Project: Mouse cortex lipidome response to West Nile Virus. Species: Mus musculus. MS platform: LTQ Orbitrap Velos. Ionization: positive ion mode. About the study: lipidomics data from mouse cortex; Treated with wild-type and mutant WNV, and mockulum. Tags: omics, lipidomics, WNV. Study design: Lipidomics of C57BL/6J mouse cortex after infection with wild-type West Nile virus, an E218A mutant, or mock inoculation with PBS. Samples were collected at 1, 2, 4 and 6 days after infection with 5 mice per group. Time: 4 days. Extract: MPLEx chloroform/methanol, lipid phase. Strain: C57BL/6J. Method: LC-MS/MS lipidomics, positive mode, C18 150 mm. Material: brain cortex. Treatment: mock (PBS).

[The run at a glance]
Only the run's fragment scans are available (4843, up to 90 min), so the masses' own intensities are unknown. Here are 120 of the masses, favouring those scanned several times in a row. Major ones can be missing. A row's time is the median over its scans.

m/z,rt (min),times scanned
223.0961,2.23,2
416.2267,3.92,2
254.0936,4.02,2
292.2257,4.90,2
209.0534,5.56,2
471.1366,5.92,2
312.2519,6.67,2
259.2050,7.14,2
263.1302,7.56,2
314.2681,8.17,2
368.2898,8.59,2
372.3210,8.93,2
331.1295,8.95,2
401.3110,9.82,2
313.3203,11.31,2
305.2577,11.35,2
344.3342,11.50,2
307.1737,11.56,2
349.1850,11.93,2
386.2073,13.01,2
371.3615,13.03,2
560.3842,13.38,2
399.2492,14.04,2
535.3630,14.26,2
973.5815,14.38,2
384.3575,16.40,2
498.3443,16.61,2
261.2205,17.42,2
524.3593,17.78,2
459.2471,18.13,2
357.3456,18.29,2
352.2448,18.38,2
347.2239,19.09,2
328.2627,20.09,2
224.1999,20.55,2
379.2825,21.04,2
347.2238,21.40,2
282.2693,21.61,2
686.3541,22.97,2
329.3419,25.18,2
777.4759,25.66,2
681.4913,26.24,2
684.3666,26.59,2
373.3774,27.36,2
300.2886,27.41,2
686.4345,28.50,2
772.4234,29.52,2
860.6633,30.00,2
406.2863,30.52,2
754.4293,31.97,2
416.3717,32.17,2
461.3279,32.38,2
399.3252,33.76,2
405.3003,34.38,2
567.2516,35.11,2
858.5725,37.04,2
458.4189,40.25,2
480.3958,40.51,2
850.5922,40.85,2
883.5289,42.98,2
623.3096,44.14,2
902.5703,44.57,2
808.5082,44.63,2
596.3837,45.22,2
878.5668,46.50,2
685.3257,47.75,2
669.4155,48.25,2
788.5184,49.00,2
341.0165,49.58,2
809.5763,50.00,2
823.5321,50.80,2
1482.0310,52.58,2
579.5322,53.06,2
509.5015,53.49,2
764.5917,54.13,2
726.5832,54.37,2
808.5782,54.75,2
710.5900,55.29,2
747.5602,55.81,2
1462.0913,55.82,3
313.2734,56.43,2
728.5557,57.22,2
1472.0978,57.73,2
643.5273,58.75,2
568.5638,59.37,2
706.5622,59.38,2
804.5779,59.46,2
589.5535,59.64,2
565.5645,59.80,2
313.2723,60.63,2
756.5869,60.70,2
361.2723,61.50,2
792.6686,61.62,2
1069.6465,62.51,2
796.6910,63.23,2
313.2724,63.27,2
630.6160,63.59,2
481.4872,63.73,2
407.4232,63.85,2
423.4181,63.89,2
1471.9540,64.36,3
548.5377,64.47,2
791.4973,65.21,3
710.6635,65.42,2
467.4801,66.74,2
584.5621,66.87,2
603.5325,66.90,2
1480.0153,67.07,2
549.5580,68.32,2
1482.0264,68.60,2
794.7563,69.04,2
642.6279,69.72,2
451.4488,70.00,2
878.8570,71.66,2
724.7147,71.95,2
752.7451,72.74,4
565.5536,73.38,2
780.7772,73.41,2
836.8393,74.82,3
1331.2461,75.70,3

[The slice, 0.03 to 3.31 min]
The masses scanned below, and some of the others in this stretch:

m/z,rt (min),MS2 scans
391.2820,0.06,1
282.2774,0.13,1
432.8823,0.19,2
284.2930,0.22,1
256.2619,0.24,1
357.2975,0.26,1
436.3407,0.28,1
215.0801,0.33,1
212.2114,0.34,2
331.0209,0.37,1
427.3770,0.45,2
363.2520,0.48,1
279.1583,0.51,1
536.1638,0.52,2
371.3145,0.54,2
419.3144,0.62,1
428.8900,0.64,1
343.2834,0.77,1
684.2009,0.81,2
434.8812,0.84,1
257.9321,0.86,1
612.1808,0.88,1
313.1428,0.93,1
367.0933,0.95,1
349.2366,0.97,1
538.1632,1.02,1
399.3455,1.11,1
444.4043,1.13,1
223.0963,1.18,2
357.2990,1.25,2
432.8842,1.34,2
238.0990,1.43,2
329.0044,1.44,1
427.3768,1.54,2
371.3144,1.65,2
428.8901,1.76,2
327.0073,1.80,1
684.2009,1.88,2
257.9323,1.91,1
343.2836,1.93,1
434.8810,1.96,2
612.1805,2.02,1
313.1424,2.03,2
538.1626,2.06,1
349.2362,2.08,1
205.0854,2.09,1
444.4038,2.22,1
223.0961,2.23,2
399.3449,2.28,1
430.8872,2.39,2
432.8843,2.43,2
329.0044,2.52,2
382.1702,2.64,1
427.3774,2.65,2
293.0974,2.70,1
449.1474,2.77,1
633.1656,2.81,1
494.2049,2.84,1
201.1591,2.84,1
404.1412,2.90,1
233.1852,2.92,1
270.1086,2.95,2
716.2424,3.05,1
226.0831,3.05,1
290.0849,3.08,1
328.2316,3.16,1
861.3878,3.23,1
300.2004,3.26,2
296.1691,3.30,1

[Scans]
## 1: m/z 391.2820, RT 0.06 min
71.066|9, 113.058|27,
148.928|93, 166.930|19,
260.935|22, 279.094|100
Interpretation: Ion formula probably C24H39O4+. This scan alone may not settle the call. Some main peaks are unassigned, so the spectrum may be mixed.

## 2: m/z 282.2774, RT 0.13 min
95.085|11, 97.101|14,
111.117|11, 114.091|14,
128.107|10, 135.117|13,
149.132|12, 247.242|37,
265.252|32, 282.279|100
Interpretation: Tentatively the lipid FA 18:1 amide (C18H35NO, [M+H]+). Confidence 0.53.
Peak formulas, by exact mass: 95.085 C7H11+; 97.101 C7H13+; 111.117 C8H15+; 114.091 C6H12NO+; 128.107 C7H14NO+; 135.117 C10H15+; 149.132 C11H17+; 247.242 C18H31+ (loss of H2O + NH3); 265.252 C18H33O+ (loss of NH3); 282.279 precursor

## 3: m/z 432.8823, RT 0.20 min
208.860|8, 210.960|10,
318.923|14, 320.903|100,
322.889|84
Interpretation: Reads as inorganic or metal-containing ion. This scan alone may not settle the call. Confidence 0.77.

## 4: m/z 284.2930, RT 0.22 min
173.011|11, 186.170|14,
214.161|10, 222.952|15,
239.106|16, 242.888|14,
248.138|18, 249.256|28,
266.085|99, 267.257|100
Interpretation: Ion formula probably C18H38NO+.

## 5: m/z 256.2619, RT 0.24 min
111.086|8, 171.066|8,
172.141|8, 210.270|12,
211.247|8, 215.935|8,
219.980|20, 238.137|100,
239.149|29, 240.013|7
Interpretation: Ion formula probably C16H34NO+. This scan alone may not settle the call. Some main peaks are unassigned, so the spectrum may be mixed.

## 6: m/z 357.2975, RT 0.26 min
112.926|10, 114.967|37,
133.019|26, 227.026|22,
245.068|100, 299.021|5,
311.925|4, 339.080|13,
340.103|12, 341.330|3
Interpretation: Ion formula probably C21H41O4+. This scan alone may not settle the call. Some main peaks are unassigned, so the spectrum may be mixed.

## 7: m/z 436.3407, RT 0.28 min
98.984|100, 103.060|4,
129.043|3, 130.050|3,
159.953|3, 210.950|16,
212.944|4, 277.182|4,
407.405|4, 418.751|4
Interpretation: Ion formula probably C26H46NO4+. This scan alone may not settle the call. Some main peaks are unassigned, so the spectrum may be mixed.

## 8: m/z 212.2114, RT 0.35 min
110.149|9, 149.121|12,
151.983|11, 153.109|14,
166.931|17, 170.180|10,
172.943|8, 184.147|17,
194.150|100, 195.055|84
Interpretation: Ion formula probably C12H26N3+. This scan alone may not settle the call. Some main peaks are unassigned, so the spectrum may be mixed.

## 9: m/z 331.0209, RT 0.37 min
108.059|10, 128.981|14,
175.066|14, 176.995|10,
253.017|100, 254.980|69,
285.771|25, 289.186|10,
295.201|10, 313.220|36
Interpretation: Reads as inorganic or metal-containing ion. This scan alone may not settle the call. Confidence 0.78.

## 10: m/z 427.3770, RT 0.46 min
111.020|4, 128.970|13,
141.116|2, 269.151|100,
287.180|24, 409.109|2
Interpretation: Ion formula C26H51O4+; adduct and structure open. This scan alone may not settle the call. Some main peaks are unassigned, so the spectrum may be mixed.

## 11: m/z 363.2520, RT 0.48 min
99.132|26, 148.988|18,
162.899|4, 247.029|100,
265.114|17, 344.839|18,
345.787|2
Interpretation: Ion formula probably C22H35O4+. This scan alone may not settle the call. Some main peaks are unassigned, so the spectrum may be mixed.

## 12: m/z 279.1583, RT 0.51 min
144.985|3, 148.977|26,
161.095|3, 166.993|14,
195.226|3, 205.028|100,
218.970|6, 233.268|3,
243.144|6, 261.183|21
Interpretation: Ion formula C16H23O4+; adduct and structure open. This scan alone may not settle the call. Some main peaks are unassigned, so the spectrum may be mixed.

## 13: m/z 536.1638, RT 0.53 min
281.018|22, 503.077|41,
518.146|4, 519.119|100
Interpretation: Reads as siloxane background ion. This scan alone may not settle the call. Confidence 0.93.

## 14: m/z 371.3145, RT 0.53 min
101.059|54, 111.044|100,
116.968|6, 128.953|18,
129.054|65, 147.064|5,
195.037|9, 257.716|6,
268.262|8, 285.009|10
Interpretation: [M+H]+ of C22H42O4, probably Di(2-ethylhexyl) adipate, CCCCC(CC)COC(=O)CCCCC(=O)OCC(CC)CCCC. Confidence 0.70. Likely class: Fatty Acyls. This scan alone may not settle the call.
Peak formulas, by exact mass: 101.059 C5H9O2+; 111.044 C6H7O2+; 129.054 C6H9O3+
Structure candidates for C22H42O4 [M+H]+, most likely first: Di(2-ethylhexyl) adipate, CCCCC(CC)COC(=O)CCCCC(=O)OCC(CC)CCCC 0.70; Dioctyl adipate, CCCCCCCCOC(=O)CCCCC(=O)OCCCCCCCC 0.06; not listed 0.24

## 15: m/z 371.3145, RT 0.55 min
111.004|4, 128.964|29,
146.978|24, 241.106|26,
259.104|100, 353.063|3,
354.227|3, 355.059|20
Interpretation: Ion formula C22H43O4+; adduct and structure open. This scan alone may not settle the call. Some main peaks are unassigned, so the spectrum may be mixed.

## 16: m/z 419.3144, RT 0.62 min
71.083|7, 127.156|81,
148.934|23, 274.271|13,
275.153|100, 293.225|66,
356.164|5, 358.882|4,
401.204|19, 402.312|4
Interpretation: Ion formula probably C26H43O4+. This scan alone may not settle the call. Some main peaks are unassigned, so the spectrum may be mixed.

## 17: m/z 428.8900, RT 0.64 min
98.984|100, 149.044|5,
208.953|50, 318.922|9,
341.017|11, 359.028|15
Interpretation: Likely Tris(1,3-dichloro-2-propyl) phosphate, O=P(OC(CCl)CCl)(OC(CCl)CCl)OC(CCl)CCl or a close isomer (C9H15Cl6O4P, [M+H]+). Confidence 0.77. Likely class: Organic phosphoric acids and derivatives.
Peak formulas, by exact mass: 208.953 C3H8Cl2O4P+
Structure candidates for C9H15Cl6O4P [M+H]+, most likely first: Tris(1,3-dichloro-2-propyl) phosphate, O=P(OC(CCl)CCl)(OC(CCl)CCl)OC(CCl)CCl 0.40; not listed 0.60

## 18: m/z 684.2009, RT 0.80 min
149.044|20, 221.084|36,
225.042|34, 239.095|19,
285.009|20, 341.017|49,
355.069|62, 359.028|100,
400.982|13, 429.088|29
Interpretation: Reads as siloxane background ion. Confidence 0.95.

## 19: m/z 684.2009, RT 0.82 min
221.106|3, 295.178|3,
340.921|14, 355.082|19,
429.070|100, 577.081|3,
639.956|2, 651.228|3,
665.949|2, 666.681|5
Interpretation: Reads as siloxane background ion. This scan alone may not settle the call. Confidence 0.93.

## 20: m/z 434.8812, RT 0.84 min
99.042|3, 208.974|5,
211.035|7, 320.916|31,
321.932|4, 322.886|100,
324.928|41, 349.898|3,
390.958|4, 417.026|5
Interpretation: Reads as inorganic or metal-containing ion. This scan alone may not settle the call. Confidence 0.77.

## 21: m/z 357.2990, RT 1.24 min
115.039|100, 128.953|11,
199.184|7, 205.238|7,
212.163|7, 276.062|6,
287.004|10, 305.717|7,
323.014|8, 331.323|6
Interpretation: Ion C21H41O4+, likely [M+H]+ of C21H40O4; structure open. Confidence 0.90. Likely class: Fatty Acyls. This scan alone may not settle the call.
Peak formulas, by exact mass: 115.039 C5H7O3+

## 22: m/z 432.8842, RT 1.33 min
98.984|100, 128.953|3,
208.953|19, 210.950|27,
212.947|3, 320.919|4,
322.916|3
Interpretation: Reads as inorganic or metal-containing ion. Confidence 0.80.

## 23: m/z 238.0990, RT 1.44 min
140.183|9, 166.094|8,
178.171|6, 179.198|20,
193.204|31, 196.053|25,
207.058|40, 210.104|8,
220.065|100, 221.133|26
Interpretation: [M+H]+ of C13H16ClNO, probably Ketamine, CNC1(c2ccccc2Cl)CCCCC1=O. Confidence 0.89. Likely class: Benzene and substituted derivatives. This scan alone may not settle the call.
Peak formulas, by exact mass: 196.053 C10H11ClNO+ (loss of C3H6); 210.104 C12H17ClN+ (loss of CO); 220.065 C13H13ClO+•
Structure candidates for C13H16ClNO [M+H]+, most likely first: Ketamine, CNC1(c2ccccc2Cl)CCCCC1=O 0.89; not listed 0.11

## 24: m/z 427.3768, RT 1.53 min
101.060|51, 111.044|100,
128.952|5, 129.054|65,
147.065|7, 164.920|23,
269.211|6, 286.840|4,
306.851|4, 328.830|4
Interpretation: Ion C26H51O4+, likely [M+H]+ of C26H50O4; structure open. Confidence 0.98. Likely class: Fatty Acyls.
Peak formulas, by exact mass: 101.060 C5H9O2+; 111.044 C6H7O2+; 129.054 C6H9O3+; 147.065 C6H11O4+; 269.211 C16H29O3+
Structure candidates for C26H50O4 [M+H]+, most likely first: bis(8-methylnonyl) hexanedioate, CC(C)CCCCCCCOC(=O)CCCCC(=O)OCCCCCCCC(C)C 0.21; didecyl hexanedioate, CCCCCCCCCCOC(=O)CCCCC(=O)OCCCCCCCCCC 0.08; bis(5-methyl-2-propan-2-ylhexyl) hexanedioate, CC(C)CCC(COC(=O)CCCCC(=O)OCC(CCC(C)C)C(C)C)C(C)C 0.03; not listed 0.68

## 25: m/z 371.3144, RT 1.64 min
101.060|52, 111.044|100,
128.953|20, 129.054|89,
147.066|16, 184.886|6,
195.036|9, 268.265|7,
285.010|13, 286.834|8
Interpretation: [M+H]+ of C22H42O4; best candidate, uncertain: Di(2-ethylhexyl) adipate, CCCCC(CC)COC(=O)CCCCC(=O)OCC(CC)CCCC. Confidence 0.52. Likely class: Fatty Acyls. This scan alone may not settle the call.
Peak formulas, by exact mass: 101.060 C5H9O2+; 111.044 C6H7O2+; 129.054 C6H9O3+; 147.066 C6H11O4+
Structure candidates for C22H42O4 [M+H]+, most likely first: Di(2-ethylhexyl) adipate, CCCCC(CC)COC(=O)CCCCC(=O)OCC(CC)CCCC 0.52; Dioctyl adipate, CCCCCCCCOC(=O)CCCCC(=O)OCCCCCCCC 0.09; not listed 0.39

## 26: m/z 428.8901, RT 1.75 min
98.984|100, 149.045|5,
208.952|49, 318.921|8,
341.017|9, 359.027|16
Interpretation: Likely Tris(1,3-dichloro-2-propyl) phosphate, O=P(OC(CCl)CCl)(OC(CCl)CCl)OC(CCl)CCl or a close isomer (C9H15Cl6O4P, [M+H]+). Confidence 0.77. Likely class: Organic phosphoric acids and derivatives.
Peak formulas, by exact mass: 208.952 C3H8Cl2O4P+
Structure candidates for C9H15Cl6O4P [M+H]+, most likely first: Tris(1,3-dichloro-2-propyl) phosphate, O=P(OC(CCl)CCl)(OC(CCl)CCl)OC(CCl)CCl 0.40; not listed 0.60

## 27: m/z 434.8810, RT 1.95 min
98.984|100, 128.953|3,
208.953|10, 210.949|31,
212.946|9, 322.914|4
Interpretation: Reads as inorganic or metal-containing ion. Confidence 0.80.

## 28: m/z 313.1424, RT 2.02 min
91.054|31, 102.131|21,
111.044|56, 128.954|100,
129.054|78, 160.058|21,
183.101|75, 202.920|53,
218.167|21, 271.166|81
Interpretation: Ion formula probably C19H21O4+. This scan alone may not settle the call.

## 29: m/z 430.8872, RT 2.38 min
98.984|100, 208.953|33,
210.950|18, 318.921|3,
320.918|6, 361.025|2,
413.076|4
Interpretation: Reads as inorganic or metal-containing ion. Confidence 0.80.

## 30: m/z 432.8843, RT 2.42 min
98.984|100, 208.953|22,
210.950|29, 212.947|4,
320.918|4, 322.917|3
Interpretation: Reads as inorganic or metal-containing ion. Confidence 0.80.

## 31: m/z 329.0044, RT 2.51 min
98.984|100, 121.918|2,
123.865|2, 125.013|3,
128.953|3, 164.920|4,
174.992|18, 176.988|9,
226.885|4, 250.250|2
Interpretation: Reads as inorganic or metal-containing ion. Confidence 0.80.

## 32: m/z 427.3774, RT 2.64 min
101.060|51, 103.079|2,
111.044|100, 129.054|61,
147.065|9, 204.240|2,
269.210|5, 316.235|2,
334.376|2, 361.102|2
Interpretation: Ion C26H51O4+, likely [M+H]+ of C26H50O4; structure open. Confidence 0.99. Likely class: Fatty Acyls.
Peak formulas, by exact mass: 101.060 C5H9O2+; 111.044 C6H7O2+; 129.054 C6H9O3+; 147.065 C6H11O4+; 269.210 C16H29O3+
Structure candidates for C26H50O4 [M+H]+, most likely first: bis(8-methylnonyl) hexanedioate, CC(C)CCCCCCCOC(=O)CCCCC(=O)OCCCCCCCC(C)C 0.21; didecyl hexanedioate, CCCCCCCCCCOC(=O)CCCCC(=O)OCCCCCCCCCC 0.08; bis(5-methyl-2-propan-2-ylhexyl) hexanedioate, CC(C)CCC(COC(=O)CCCCC(=O)OCC(CCC(C)C)C(C)C)C(C)C 0.03; not listed 0.68

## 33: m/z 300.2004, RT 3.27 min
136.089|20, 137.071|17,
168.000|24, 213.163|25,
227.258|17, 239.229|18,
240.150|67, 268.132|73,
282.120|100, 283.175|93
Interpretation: Losses from the precursor: NH3 to 283.175.

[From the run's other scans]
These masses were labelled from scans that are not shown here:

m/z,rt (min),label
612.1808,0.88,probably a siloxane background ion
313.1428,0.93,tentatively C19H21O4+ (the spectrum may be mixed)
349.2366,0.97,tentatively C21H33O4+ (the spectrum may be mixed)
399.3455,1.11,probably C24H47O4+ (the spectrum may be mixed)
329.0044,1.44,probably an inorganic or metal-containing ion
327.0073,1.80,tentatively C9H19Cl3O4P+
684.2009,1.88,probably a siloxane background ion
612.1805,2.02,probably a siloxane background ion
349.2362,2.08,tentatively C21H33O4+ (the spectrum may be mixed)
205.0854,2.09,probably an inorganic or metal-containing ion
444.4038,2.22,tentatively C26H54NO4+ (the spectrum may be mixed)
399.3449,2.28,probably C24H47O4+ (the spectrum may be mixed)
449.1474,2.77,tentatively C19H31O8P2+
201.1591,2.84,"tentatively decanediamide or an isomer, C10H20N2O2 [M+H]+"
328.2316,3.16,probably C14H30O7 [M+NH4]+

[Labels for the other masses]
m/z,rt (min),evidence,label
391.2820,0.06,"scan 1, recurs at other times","tentatively C24H39O4+ (the spectrum may be mixed) (perhaps background, or a peak's tail)"
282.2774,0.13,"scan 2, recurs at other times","tentatively FA 18:1 amide, C18H35NO [M+H]+, usually a lab contaminant (perhaps background, or a peak's tail)"
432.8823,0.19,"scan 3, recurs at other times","probably an inorganic or metal-containing ion (perhaps background, or a peak's tail)"
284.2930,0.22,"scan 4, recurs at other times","tentatively C18H38NO+ (perhaps background, or a peak's tail)"
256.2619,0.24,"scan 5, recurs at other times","tentatively C16H34NO+ (the spectrum may be mixed) (perhaps background, or a peak's tail)"
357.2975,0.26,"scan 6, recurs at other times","tentatively C21H41O4+ (the spectrum may be mixed) (perhaps background, or a peak's tail)"
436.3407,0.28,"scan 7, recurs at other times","tentatively C26H46NO4+ (the spectrum may be mixed) (perhaps background, or a peak's tail)"
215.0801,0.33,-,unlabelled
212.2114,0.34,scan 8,tentatively C12H26N3+ (the spectrum may be mixed)
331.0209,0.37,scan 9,probably an inorganic or metal-containing ion
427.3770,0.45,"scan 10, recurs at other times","probably C26H51O4+ (the spectrum may be mixed) (perhaps background, or a peak's tail)"
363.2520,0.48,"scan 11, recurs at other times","tentatively C22H35O4+ (the spectrum may be mixed) (perhaps background, or a peak's tail)"
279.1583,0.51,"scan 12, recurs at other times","probably C16H23O4+ (the spectrum may be mixed) (perhaps background, or a peak's tail)"
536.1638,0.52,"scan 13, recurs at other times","probably a siloxane background ion (perhaps background, or a peak's tail)"
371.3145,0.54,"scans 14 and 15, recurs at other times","likely Di(2-ethylhexyl) adipate, C22H42O4 [M+H]+, usually a lab contaminant (perhaps background, or a peak's tail)"
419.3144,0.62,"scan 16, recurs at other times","tentatively C26H43O4+ (the spectrum may be mixed) (perhaps background, or a peak's tail)"
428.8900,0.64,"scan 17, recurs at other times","likely Tris(1,3-dichloro-2-propyl) phosphate or an isomer, C9H15Cl6O4P [M+H]+, usually a lab contaminant (perhaps background, or a peak's tail)"
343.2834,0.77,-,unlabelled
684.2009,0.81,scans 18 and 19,probably a siloxane background ion
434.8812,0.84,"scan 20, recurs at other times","probably an inorganic or metal-containing ion (perhaps background, or a peak's tail)"
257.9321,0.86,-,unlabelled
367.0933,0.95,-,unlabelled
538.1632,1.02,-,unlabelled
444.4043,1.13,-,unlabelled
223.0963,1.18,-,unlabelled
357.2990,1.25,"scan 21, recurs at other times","probably C21H40O4 [M+H]+ (perhaps background, or a peak's tail)"
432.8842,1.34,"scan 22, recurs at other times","probably an inorganic or metal-containing ion (perhaps background, or a peak's tail)"
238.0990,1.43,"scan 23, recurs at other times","likely Ketamine, C13H16ClNO [M+H]+ (perhaps background, or a peak's tail)"
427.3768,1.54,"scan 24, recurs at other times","probably C26H50O4 [M+H]+ (perhaps background, or a peak's tail)"
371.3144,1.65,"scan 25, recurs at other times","tentatively Di(2-ethylhexyl) adipate, C22H42O4 [M+H]+, usually a lab contaminant (perhaps background, or a peak's tail)"
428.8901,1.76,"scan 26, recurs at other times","likely Tris(1,3-dichloro-2-propyl) phosphate or an isomer, C9H15Cl6O4P [M+H]+, usually a lab contaminant (perhaps background, or a peak's tail)"
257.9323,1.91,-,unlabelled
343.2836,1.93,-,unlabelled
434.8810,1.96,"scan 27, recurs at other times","probably an inorganic or metal-containing ion (perhaps background, or a peak's tail)"
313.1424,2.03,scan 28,tentatively C19H21O4+
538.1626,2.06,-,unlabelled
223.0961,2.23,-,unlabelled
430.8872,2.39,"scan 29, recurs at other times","probably an inorganic or metal-containing ion (perhaps background, or a peak's tail)"
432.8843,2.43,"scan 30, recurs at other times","probably an inorganic or metal-containing ion (perhaps background, or a peak's tail)"
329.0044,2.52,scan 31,probably an inorganic or metal-containing ion
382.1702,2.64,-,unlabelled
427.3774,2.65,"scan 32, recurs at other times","probably C26H50O4 [M+H]+ (perhaps background, or a peak's tail)"
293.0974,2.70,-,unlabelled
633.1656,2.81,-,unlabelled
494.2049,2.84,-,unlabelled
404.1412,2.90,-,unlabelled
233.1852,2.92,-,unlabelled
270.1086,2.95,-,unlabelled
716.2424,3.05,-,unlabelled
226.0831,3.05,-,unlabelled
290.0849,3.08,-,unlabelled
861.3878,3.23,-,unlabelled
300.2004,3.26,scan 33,unlabelled
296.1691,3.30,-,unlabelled